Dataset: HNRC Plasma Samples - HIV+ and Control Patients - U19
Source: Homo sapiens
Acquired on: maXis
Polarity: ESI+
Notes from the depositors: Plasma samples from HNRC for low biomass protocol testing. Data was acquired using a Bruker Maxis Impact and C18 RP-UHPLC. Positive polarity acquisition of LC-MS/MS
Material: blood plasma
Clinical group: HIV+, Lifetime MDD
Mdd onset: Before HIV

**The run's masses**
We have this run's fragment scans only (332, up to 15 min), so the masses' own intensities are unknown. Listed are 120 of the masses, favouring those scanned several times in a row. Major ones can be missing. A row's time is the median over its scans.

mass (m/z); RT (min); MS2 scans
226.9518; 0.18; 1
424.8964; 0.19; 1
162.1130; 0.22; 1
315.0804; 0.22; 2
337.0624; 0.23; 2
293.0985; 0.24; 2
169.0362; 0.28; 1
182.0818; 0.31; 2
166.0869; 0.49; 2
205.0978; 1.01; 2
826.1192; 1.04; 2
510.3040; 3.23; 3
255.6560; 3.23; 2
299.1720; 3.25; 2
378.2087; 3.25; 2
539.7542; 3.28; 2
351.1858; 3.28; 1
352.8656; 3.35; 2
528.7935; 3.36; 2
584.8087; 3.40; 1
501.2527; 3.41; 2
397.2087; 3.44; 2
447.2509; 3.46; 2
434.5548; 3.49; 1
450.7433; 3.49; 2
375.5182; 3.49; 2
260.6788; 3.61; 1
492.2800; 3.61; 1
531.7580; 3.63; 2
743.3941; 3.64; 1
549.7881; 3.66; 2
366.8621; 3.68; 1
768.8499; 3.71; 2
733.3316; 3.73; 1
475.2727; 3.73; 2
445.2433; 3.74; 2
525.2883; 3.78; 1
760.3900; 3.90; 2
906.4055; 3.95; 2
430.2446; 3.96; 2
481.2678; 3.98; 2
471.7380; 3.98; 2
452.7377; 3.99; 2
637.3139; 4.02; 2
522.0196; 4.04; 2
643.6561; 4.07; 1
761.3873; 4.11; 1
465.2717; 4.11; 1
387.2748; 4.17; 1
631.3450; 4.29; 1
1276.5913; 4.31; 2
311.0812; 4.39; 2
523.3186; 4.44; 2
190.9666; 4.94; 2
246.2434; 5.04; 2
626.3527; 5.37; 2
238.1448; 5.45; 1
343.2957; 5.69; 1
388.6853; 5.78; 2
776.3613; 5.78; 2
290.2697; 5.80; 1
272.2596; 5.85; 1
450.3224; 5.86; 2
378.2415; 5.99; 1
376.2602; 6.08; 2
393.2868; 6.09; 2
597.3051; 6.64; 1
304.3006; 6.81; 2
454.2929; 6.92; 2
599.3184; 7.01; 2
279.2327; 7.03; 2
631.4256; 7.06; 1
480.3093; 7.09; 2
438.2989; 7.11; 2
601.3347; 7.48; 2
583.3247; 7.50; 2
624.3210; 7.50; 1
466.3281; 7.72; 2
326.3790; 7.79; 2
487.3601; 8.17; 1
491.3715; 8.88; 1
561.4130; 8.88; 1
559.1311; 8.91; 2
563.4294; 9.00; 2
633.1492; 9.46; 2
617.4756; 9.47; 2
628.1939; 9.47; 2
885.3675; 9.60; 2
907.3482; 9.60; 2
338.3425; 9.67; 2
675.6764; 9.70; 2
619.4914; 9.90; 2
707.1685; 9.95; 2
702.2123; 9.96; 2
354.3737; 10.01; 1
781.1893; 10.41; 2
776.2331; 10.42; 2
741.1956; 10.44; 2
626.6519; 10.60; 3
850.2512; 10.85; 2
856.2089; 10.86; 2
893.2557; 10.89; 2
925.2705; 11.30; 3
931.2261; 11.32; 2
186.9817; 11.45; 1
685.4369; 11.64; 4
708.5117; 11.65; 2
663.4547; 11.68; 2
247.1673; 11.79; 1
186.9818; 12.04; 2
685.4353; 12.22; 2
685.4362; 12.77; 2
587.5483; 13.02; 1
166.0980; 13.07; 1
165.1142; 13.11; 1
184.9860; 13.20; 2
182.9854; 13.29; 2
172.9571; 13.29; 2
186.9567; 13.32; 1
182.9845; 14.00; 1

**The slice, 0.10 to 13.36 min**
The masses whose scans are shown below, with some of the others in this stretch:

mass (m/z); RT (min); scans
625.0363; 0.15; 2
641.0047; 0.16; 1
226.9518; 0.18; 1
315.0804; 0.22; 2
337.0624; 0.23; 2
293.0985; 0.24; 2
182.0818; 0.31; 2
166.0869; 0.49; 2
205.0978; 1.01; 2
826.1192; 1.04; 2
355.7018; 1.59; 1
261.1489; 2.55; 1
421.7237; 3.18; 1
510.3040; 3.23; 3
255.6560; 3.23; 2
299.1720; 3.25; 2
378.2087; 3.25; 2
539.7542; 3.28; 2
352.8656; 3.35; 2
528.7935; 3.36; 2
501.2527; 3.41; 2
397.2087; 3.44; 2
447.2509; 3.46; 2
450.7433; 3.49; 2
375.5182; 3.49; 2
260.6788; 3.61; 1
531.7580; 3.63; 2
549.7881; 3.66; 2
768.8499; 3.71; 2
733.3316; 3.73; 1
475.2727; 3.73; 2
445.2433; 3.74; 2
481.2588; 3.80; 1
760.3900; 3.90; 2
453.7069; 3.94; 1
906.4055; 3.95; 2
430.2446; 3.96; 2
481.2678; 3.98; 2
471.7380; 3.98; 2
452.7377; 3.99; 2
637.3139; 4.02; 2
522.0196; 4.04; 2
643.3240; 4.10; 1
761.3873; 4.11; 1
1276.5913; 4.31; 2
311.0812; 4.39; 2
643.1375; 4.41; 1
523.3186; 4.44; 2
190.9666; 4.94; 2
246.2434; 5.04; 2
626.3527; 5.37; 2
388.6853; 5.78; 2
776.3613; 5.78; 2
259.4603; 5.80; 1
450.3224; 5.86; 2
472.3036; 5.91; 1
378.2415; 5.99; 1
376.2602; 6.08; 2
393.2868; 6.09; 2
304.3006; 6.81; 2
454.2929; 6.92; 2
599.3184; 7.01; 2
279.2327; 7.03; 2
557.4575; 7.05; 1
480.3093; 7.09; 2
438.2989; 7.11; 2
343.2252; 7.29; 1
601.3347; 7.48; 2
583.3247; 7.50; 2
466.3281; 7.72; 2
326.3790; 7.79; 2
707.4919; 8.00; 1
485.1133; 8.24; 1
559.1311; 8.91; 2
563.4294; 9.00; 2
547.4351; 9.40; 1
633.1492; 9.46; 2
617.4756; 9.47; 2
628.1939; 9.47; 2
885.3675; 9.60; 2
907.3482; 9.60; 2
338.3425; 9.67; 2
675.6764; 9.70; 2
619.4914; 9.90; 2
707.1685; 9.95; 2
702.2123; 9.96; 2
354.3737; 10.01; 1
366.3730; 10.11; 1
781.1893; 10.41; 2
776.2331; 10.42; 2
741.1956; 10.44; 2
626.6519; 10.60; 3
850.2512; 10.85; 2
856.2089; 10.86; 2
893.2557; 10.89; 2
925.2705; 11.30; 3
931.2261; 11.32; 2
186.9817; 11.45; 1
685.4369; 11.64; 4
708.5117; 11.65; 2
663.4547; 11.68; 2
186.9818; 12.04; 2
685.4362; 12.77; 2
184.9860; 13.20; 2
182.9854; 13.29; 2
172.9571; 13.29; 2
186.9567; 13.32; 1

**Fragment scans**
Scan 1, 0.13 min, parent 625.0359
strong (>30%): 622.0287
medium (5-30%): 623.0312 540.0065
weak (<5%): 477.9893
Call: Reads as inorganic or metal-containing ion. This scan alone may not settle the call. Estimated probability 0.72.

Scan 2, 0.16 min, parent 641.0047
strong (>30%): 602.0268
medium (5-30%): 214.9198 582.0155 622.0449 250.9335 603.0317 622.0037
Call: Reads as inorganic or metal-containing ion. This scan alone may not settle the call. Estimated probability 0.69.

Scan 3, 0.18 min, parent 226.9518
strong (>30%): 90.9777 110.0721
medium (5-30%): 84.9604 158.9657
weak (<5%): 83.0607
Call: Reads as salt cluster ion. Estimated probability 0.65.

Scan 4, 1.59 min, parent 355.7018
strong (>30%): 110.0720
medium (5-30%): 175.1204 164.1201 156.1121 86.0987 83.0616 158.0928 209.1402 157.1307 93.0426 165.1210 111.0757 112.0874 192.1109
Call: Fragments with one fitting formula: 112.0874 C5H10N3+, 83.0616 C4H7N2+. Formula: undetermined. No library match.

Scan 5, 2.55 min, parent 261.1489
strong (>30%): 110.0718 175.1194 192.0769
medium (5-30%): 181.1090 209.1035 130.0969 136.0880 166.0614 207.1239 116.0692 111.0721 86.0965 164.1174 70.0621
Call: Fragments with one fitting formula: 86.0965 C5H12N+. Formula: undetermined. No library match.

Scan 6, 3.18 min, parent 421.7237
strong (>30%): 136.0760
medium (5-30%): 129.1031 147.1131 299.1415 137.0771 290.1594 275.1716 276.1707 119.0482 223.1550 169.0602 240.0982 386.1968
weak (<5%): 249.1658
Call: Fragments with one fitting formula: 147.1131 C6H15N2O2+, 129.1031 C6H13N2O+. Formula: undetermined. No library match.

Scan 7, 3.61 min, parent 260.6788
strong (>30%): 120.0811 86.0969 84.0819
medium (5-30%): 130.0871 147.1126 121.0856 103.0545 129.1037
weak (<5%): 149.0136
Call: Formula: undetermined. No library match.

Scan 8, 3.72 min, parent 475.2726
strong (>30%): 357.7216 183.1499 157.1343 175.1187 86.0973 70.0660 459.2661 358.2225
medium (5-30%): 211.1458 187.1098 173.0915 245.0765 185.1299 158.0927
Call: Fragments with one fitting formula: 158.0927 C6H12N3O2+, 157.1343 C8H17N2O+, 86.0973 C5H12N+, 70.0660 C4H8N+. Commonly read as 86.0973 (leucine or isoleucine immonium), 70.0660 (proline immonium), though other structures fit. Formula: undetermined. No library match.

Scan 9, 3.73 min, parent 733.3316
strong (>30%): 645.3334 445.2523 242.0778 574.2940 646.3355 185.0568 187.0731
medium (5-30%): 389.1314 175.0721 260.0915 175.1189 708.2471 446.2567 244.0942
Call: Formula: undetermined. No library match.

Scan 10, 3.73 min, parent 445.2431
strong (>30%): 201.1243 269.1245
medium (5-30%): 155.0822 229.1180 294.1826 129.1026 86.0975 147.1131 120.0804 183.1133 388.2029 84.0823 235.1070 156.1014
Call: Fragments with one fitting formula: 155.0822 C7H11N2O2+, 147.1131 C6H15N2O2+, 120.0804 C8H10N+, 86.0975 C5H12N+. Formula: undetermined. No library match.

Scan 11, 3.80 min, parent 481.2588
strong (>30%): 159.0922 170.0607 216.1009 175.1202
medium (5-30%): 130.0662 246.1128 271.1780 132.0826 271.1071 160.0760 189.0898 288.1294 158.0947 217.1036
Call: Fragments with one fitting formula: 159.0922 C10H11N2+, 130.0662 C9H8N+. Commonly read as 159.0922 (tryptophan immonium), 130.0662 (indole methylene), though other structures fit. Formula: undetermined. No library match.

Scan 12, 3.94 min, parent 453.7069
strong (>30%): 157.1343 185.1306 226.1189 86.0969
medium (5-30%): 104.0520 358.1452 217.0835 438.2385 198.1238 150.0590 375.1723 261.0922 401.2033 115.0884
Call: Fragments with one fitting formula: 157.1343 C8H17N2O+, 86.0969 C5H12N+. Commonly read as 86.0969 (leucine or isoleucine immonium), though other structures fit. Formula: undetermined. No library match.

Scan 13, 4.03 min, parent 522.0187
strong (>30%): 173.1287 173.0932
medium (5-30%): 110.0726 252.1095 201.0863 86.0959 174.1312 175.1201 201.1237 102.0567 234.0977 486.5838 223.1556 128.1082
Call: Fragments with one fitting formula: 128.1082 C7H14NO+. Formula: undetermined. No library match.

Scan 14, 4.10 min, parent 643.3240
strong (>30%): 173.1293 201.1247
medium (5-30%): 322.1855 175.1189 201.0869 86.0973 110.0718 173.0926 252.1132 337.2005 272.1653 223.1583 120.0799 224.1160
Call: Fragments with one fitting formula: 173.1293 C8H17N2O2+, 173.0926 C7H13N2O3+, 86.0973 C5H12N+. Formula: undetermined. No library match.

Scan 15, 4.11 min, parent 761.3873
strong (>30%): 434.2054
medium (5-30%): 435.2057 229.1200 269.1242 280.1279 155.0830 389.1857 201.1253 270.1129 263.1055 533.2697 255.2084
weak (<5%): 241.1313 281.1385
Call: Tentative composition C35H53N8O11+. Estimated probability 0.77.
Peaks:
  155.0830 = C7H11N2O2+
  241.1313 = C10H17N4O3+
  255.2084 = C14H27N2O2+
  270.1129 = C16H16NO3+
  281.1385 = C15H21O5+
Candidates for C35H52N8O11 [M+H]+, with the chance of each:
  CCC(C)C(NC(=O)C(N)CC(=O)O)C(=O)NC(C(=O)N1CCCC1C(=O)NCC(=O)NC(CC(N)=O)C(=O)NC(Cc1ccccc1)C(=O)O)C(C)C (in silico) 0.10
  none of these 0.90

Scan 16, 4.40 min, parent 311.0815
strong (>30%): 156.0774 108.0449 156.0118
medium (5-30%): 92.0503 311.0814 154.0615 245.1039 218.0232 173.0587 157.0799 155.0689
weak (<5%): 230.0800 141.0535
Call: Likely Sulfadimethoxine, COc1cc(NS(=O)(=O)c2ccc(N)cc2)nc(OC)n1 (C12H14N4O4S, [M+H]+). Estimated probability 0.79. Class: Benzene and substituted derivatives.
Peaks:
  92.0503 = C6H6N+
  108.0449 = C6H6NO+
  154.0615 = C6H8N3O2+
  156.0118 = C6H6NO2S+
  156.0774 = C6H10N3O2+
  218.0232 = C6H8N3O4S+
  245.1039 = C12H13N4O2+
  311.0814 = C12H15N4O4S+ (precursor)
Candidates for C12H14N4O4S [M+H]+, with the chance of each:
  Sulfadimethoxine, COc1cc(NS(=O)(=O)c2ccc(N)cc2)nc(OC)n1 0.79
  sulphamoprine, COc1cc(OC)nc(NS(=O)(=O)c2ccc(N)cc2)n1 0.09
  Sulfadoxine, COc1ncnc(NS(=O)(=O)c2ccc(N)cc2)c1OC 0.05
  none of these 0.07

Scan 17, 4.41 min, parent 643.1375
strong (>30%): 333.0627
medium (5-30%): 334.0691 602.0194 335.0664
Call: Comes out with scan 16, and together they fit one molecule, C12H14N4O4S, as [M+H]+ there and [2M+Na]+ here. The ion is then C24H28N8NaO8S2+.

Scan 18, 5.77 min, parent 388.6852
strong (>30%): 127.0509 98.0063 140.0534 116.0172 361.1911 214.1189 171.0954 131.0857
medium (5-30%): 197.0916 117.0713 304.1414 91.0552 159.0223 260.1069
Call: Fragments with one fitting formula: 131.0857 C10H11+, 127.0509 C5H7N2O2+, 91.0552 C7H7+. Commonly read as 91.0552 (benzyl or tropylium), though other structures fit. Formula: undetermined. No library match.

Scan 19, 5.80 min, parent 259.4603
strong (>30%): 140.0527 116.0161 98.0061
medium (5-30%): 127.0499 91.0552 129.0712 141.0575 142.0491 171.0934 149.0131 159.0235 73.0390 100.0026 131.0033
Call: Formula: undetermined. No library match.

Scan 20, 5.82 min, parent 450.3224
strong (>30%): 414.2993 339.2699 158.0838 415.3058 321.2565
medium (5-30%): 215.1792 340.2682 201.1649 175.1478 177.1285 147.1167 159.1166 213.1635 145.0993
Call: Ion formula C26H44NO5+; adduct and structure open.

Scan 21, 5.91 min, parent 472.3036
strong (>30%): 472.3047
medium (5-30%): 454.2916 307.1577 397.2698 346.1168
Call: Ion formula C26H43NNaO5+; adduct and structure open. This scan alone may not settle the call.

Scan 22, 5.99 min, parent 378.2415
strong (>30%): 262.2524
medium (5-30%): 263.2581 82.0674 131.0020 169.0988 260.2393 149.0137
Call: Ion formula C18H37NO5P+; adduct and structure open. This scan alone may not settle the call.

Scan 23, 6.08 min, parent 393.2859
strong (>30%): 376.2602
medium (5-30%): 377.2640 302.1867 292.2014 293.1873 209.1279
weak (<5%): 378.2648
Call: Tentatively CC(C)(C)C(=O)Nc1cc(NC(=O)C(C)(C)C)cc(NC(=O)C(C)(C)C)c1 (C21H33N3O3, [M+NH4]+). Estimated probability 0.67. Class: Benzene and substituted derivatives.
Peaks:
  293.1873 = C16H25N2O3+
  376.2602 = C21H34N3O3+
Candidates for C21H33N3O3 [M+NH4]+, with the chance of each:
  CC(C)(C)C(=O)Nc1cc(NC(=O)C(C)(C)C)cc(NC(=O)C(C)(C)C)c1 0.67
  N-[3,5-bis(2-methylbutanoylamino)phenyl]-2-methylbutanamide, CCC(C)C(=O)Nc1cc(NC(=O)C(C)CC)cc(NC(=O)C(C)CC)c1 0.05
  none of these 0.28

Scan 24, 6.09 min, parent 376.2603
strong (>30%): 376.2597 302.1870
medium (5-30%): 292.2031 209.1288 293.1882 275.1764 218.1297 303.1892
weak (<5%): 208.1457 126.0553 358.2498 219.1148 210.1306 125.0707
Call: Elutes with scan 23, and the two masses fit one molecule, C21H33N3O3, as [M+NH4]+ there and [M+H]+ here. So this ion is probably C21H34N3O3+.
Peaks:
  125.0707 = C6H9N2O+
  126.0553 = C6H8NO2+
  208.1457 = C11H18N3O+
  209.1288 = C11H17N2O2+
  218.1297 = C12H16N3O+
  219.1148 = C12H15N2O2+
  275.1764 = C16H23N2O2+
  292.2031 = C16H26N3O2+
  293.1882 = C16H25N2O3+
  302.1870 = C17H24N3O2+
  358.2498 = C21H32N3O2+
  376.2597 = C21H34N3O3+ (precursor)

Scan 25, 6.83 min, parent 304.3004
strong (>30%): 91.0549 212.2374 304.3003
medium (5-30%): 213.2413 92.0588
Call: [M]+ of C21H38N: Benzododecinium, CCCCCCCCCCCC[N+](C)(C)Cc1ccccc1, or an isomer much like it. Estimated probability 0.96.
Peaks:
  91.0549 = C7H7+
  212.2374 = C14H30N+
  304.3003 = C21H38N+ (precursor)

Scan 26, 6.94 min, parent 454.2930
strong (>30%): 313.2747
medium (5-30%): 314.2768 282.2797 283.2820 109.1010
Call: LPE 16:0, C21H44NO7P, [M+H]+; lysophosphatidylethanolamine by its class-specific fragments. The spectrum gives chain length, not branching or attachment site.
Peaks:
  109.1010 = C8H13+
  282.2797 = C18H36NO+
  313.2747 = C19H37O3+

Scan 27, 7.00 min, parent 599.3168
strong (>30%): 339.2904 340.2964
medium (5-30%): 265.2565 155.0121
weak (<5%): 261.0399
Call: Likely formula C27H51O12P ([M+H]+, ion C27H52O12P+). This scan alone may not settle the call. Estimated probability 0.73.
Peaks:
  261.0399 = C13H9O6+
  339.2904 = C21H39O3+

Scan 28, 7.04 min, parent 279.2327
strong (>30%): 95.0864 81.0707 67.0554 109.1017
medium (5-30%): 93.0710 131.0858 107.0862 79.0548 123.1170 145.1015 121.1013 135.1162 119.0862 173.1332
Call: Ion formula C18H31O2+; adduct and structure open. Estimated probability 1.00.
Peaks:
  67.0554 = C5H7+
  79.0548 = C6H7+
  81.0707 = C6H9+
  93.0710 = C7H9+
  95.0864 = C7H11+
  107.0862 = C8H11+
  109.1017 = C8H13+
  119.0862 = C9H11+
  121.1013 = C9H13+
  123.1170 = C9H15+
  131.0858 = C10H11+
  145.1015 = C11H13+

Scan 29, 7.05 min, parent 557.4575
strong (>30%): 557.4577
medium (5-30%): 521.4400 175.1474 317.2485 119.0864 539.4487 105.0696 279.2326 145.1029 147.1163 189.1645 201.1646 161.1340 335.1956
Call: Ion formula C36H61O4+; adduct and structure open. Estimated probability 0.97.
Peaks:
  105.0696 = C8H9+
  119.0864 = C9H11+
  161.1340 = C12H17+
  189.1645 = C14H21+
  201.1646 = C15H21+
  279.2326 = C18H31O2+
  317.2485 = C21H33O2+
  521.4400 = C36H57O2+
  539.4487 = C36H59O3+
  557.4577 = C36H61O4+ (precursor)

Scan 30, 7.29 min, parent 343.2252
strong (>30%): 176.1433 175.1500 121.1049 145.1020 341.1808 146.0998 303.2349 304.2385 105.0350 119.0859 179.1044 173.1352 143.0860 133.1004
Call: Tentative composition C20H32NaO3+. Much of the strong signal is not assigned to this ion.

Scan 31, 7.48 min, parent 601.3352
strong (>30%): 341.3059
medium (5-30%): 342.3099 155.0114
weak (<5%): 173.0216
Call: Probably LPI 18:0, C27H53O12P, as [M+H]+. Estimated probability 0.78.
Peaks:
  155.0114 = C3H8O5P+
  173.0216 = C3H10O6P+
  341.3059 = C21H41O3+

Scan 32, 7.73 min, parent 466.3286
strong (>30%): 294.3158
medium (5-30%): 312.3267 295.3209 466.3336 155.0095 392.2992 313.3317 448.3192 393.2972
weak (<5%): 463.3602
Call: Likely formula C23H48NO6P ([M+H]+, ion C23H49NO6P+). This scan alone may not settle the call. Estimated probability 0.78.
Peaks:
  294.3158 = C20H40N+
  312.3267 = C20H42NO+
  448.3192 = C23H47NO5P+
  466.3336 = C23H49NO6P+ (precursor)

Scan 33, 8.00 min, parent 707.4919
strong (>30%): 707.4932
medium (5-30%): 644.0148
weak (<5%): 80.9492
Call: Tentative composition C35H72NaO12+. Another ion of the same compound would help confirm this.

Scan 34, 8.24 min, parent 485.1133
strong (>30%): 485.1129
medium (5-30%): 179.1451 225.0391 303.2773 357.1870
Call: Tentative composition C23H21F3N2NaO3S+. Another ion of the same compound would help confirm this.

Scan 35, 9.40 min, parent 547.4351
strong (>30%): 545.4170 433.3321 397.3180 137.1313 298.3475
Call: Tentative composition C34H59O5+. This scan alone may not settle the call.

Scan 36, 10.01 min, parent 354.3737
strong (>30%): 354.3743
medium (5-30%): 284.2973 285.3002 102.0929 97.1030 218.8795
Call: Likely amylamine-C18:0, CCCCCCCCCCCCCCCCCC(=O)NCCCCC or a close isomer (C23H47NO, [M+H]+).

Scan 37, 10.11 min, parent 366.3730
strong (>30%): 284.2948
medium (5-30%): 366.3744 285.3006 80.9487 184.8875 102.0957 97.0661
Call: Ion formula C24H48NO+; adduct and structure open. This scan alone may not settle the call. Estimated probability 0.96.
Peaks:
  97.0661 = C6H9O+
  284.2948 = C18H38NO+
  366.3744 = C24H48NO+ (precursor)
Candidates for C24H47NO [M+H]+, with the chance of each:
  N-cyclohexyloctadecanamide, CCCCCCCCCCCCCCCCCC(=O)NC1CCCCC1 0.20
  N-cyclohexyl-7-ethyl-2-pentylundecanamide, CCCCCC(CCCCC(CC)CCCC)C(=O)NC1CCCCC1 0.03
  N-(3-ethylcyclobutyl)octadecanamide, CCCCCCCCCCCCCCCCCC(=O)NC1CC(CC)C1 0.03
  none of these 0.74

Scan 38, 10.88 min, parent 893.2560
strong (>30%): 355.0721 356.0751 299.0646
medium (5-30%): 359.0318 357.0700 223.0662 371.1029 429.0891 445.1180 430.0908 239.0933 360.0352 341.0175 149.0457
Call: Reads as siloxane background ion. Estimated probability 0.95.

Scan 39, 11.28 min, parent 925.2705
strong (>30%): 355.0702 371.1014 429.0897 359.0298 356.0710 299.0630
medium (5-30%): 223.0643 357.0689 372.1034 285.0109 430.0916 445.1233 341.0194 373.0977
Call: Reads as siloxane background ion. Estimated probability 0.95.

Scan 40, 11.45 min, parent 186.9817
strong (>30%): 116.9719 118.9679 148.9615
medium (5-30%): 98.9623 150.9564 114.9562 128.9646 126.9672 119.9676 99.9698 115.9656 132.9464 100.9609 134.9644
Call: Reads as inorganic or metal-containing ion. Estimated probability 0.80.

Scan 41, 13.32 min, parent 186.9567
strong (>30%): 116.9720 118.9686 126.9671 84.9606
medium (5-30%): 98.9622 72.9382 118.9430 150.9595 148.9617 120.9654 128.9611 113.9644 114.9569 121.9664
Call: Reads as inorganic or metal-containing ion. Estimated probability 0.80.

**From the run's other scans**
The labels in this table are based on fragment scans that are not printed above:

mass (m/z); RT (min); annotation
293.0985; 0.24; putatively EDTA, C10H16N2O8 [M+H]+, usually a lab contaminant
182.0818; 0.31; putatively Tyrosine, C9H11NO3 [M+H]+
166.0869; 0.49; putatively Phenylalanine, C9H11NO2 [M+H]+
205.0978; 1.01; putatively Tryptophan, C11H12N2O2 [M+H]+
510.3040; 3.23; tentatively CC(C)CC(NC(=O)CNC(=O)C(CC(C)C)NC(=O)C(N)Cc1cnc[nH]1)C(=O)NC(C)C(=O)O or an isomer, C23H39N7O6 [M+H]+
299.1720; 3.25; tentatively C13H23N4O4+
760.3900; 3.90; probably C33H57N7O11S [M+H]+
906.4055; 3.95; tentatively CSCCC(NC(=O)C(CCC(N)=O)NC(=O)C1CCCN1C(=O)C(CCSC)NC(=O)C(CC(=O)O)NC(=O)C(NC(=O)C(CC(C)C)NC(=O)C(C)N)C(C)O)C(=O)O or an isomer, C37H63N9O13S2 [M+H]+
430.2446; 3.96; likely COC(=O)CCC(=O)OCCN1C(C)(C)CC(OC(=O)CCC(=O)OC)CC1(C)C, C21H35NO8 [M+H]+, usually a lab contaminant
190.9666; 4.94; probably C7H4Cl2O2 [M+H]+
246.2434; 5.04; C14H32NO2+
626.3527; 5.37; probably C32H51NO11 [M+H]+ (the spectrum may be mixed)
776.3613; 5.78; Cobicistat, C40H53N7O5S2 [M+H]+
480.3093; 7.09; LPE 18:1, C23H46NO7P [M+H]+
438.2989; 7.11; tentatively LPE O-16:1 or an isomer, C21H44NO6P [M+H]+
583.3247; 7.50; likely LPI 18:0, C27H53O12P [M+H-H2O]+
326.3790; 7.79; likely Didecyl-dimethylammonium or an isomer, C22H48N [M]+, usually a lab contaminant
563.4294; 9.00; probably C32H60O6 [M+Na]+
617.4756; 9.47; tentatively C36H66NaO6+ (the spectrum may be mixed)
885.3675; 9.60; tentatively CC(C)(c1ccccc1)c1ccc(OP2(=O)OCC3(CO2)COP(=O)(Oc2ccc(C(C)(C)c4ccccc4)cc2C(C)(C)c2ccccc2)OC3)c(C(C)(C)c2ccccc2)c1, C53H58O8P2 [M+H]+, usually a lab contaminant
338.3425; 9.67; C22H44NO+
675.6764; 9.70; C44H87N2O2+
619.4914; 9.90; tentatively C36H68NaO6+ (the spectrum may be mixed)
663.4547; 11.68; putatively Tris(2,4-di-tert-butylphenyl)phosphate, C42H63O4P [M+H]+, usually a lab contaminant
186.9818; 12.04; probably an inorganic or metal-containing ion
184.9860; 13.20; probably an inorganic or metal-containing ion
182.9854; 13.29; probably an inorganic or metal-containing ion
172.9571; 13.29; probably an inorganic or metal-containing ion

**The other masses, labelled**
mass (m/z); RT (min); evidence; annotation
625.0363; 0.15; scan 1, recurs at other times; probably an inorganic or metal-containing ion (perhaps background, or a peak's tail)
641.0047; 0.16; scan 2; probably an inorganic or metal-containing ion
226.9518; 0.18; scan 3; probably a salt cluster ion
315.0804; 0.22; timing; probably [M+Na]+ of the molecule that gives 293.0985 (putatively EDTA), usually a lab contaminant
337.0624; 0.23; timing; probably [M+2Na-H]+ of the molecule that gives 293.0985 (putatively EDTA), usually a lab contaminant
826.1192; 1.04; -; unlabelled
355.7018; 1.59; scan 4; unlabelled
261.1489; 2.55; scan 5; unlabelled
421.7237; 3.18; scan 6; unlabelled
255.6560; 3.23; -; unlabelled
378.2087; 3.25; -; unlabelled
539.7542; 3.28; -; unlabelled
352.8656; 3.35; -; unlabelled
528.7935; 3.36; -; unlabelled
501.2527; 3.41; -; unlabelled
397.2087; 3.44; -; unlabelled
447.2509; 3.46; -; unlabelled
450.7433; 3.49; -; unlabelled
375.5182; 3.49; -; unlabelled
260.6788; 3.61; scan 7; unlabelled
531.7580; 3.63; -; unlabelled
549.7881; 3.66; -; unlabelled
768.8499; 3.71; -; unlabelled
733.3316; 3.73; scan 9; unlabelled
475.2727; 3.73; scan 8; unlabelled
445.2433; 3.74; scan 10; unlabelled
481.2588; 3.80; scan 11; unlabelled
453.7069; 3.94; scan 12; unlabelled
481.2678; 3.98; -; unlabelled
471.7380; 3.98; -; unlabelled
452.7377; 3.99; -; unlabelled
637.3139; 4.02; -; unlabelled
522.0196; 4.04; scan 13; unlabelled
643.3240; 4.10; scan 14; unlabelled
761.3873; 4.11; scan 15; tentatively C35H53N8O11+
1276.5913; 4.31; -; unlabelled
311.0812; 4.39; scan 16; likely Sulfadimethoxine, C12H14N4O4S [M+H]+, often an added standard
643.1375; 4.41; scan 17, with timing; probably [2M+Na]+ of the molecule that gives 311.0812 (likely Sulfadimethoxine), often an added standard
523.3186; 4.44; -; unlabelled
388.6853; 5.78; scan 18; unlabelled
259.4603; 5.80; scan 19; unlabelled
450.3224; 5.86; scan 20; probably C26H44NO5+
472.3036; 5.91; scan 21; probably C26H43NNaO5+
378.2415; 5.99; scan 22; probably C18H37NO5P+
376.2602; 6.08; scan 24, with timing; probably [M+H]+ of the molecule that gives 393.2868 (C21H33N3O3), usually a lab contaminant
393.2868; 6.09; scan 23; tentatively CC(C)(C)C(=O)Nc1cc(NC(=O)C(C)(C)C)cc(NC(=O)C(C)(C)C)c1, C21H33N3O3 [M+NH4]+, usually a lab contaminant
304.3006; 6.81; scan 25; Benzododecinium or an isomer, C21H38N [M]+, usually a lab contaminant
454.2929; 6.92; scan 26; LPE 16:0, C21H44NO7P [M+H]+
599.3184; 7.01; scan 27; probably C27H51O12P [M+H]+
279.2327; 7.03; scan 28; C18H31O2+
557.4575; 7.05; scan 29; C36H61O4+
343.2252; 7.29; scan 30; tentatively C20H32NaO3+ (the spectrum may be mixed)
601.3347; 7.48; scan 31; likely LPI 18:0, C27H53O12P [M+H]+
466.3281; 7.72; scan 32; probably C23H48NO6P [M+H]+
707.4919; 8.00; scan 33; tentatively C35H72NaO12+
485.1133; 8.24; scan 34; tentatively C23H21F3N2NaO3S+
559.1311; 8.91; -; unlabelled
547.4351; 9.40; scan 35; tentatively C34H59O5+
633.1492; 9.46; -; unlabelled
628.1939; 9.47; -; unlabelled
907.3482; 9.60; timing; probably [M+Na]+ of the molecule that gives 885.3675 (C53H58O8P2), usually a lab contaminant
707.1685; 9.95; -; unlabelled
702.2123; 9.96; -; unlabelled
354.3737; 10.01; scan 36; likely amylamine-C18:0 or an isomer, C23H47NO [M+H]+
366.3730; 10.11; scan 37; probably C24H48NO+
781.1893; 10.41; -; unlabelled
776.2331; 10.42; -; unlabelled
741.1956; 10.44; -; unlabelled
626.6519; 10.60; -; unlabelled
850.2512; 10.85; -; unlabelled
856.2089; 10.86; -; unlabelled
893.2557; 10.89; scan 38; probably a siloxane background ion
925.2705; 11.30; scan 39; probably a siloxane background ion
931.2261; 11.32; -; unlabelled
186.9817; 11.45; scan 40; probably an inorganic or metal-containing ion
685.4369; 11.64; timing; probably [M+Na]+ of the molecule that gives 663.4547 (putatively Tris(2,4-di-tert-butylphenyl)phosphate), usually a lab contaminant
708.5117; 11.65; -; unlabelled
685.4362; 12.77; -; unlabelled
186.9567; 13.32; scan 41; probably an inorganic or metal-containing ion

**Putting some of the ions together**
- At 0.24 min, 3 masses probably come from one molecule, putatively EDTA (C10H16N2O8), usually a lab contaminant: 293.0985 [M+H]+, 315.0804 [M+Na]+ and 337.0624 [M+2Na-H]+.
- At 4.39 min, 2 masses probably come from one molecule, likely Sulfadimethoxine (C12H14N4O4S), often an added standard: 311.0812 [M+H]+ and 643.1375 [2M+Na]+.
- At 6.09 min, 2 masses probably come from one molecule, tentatively CC(C)(C)C(=O)Nc1cc(NC(=O)C(C)(C)C)cc(NC(=O)C(C)(C)C)c1 (C21H33N3O3), usually a lab contaminant: 393.2868 [M+NH4]+ and 376.2602 [M+H]+.
- At 9.60 min, 2 masses probably come from one molecule, tentatively CC(C)(c1ccccc1)c1ccc(OP2(=O)OCC3(CO2)COP(=O)(Oc2ccc(C(C)(C)c4ccccc4)cc2C(C)(C)c2ccccc2)OC3)c(C(C)(C)c2ccccc2)c1 (C53H58O8P2), usually a lab contaminant: 885.3675 [M+H]+ and 907.3482 [M+Na]+.
- At 11.68 min, 2 masses probably come from one molecule, putatively Tris(2,4-di-tert-butylphenyl)phosphate (C42H63O4P), usually a lab contaminant: 663.4547 [M+H]+ and 685.4369 [M+Na]+.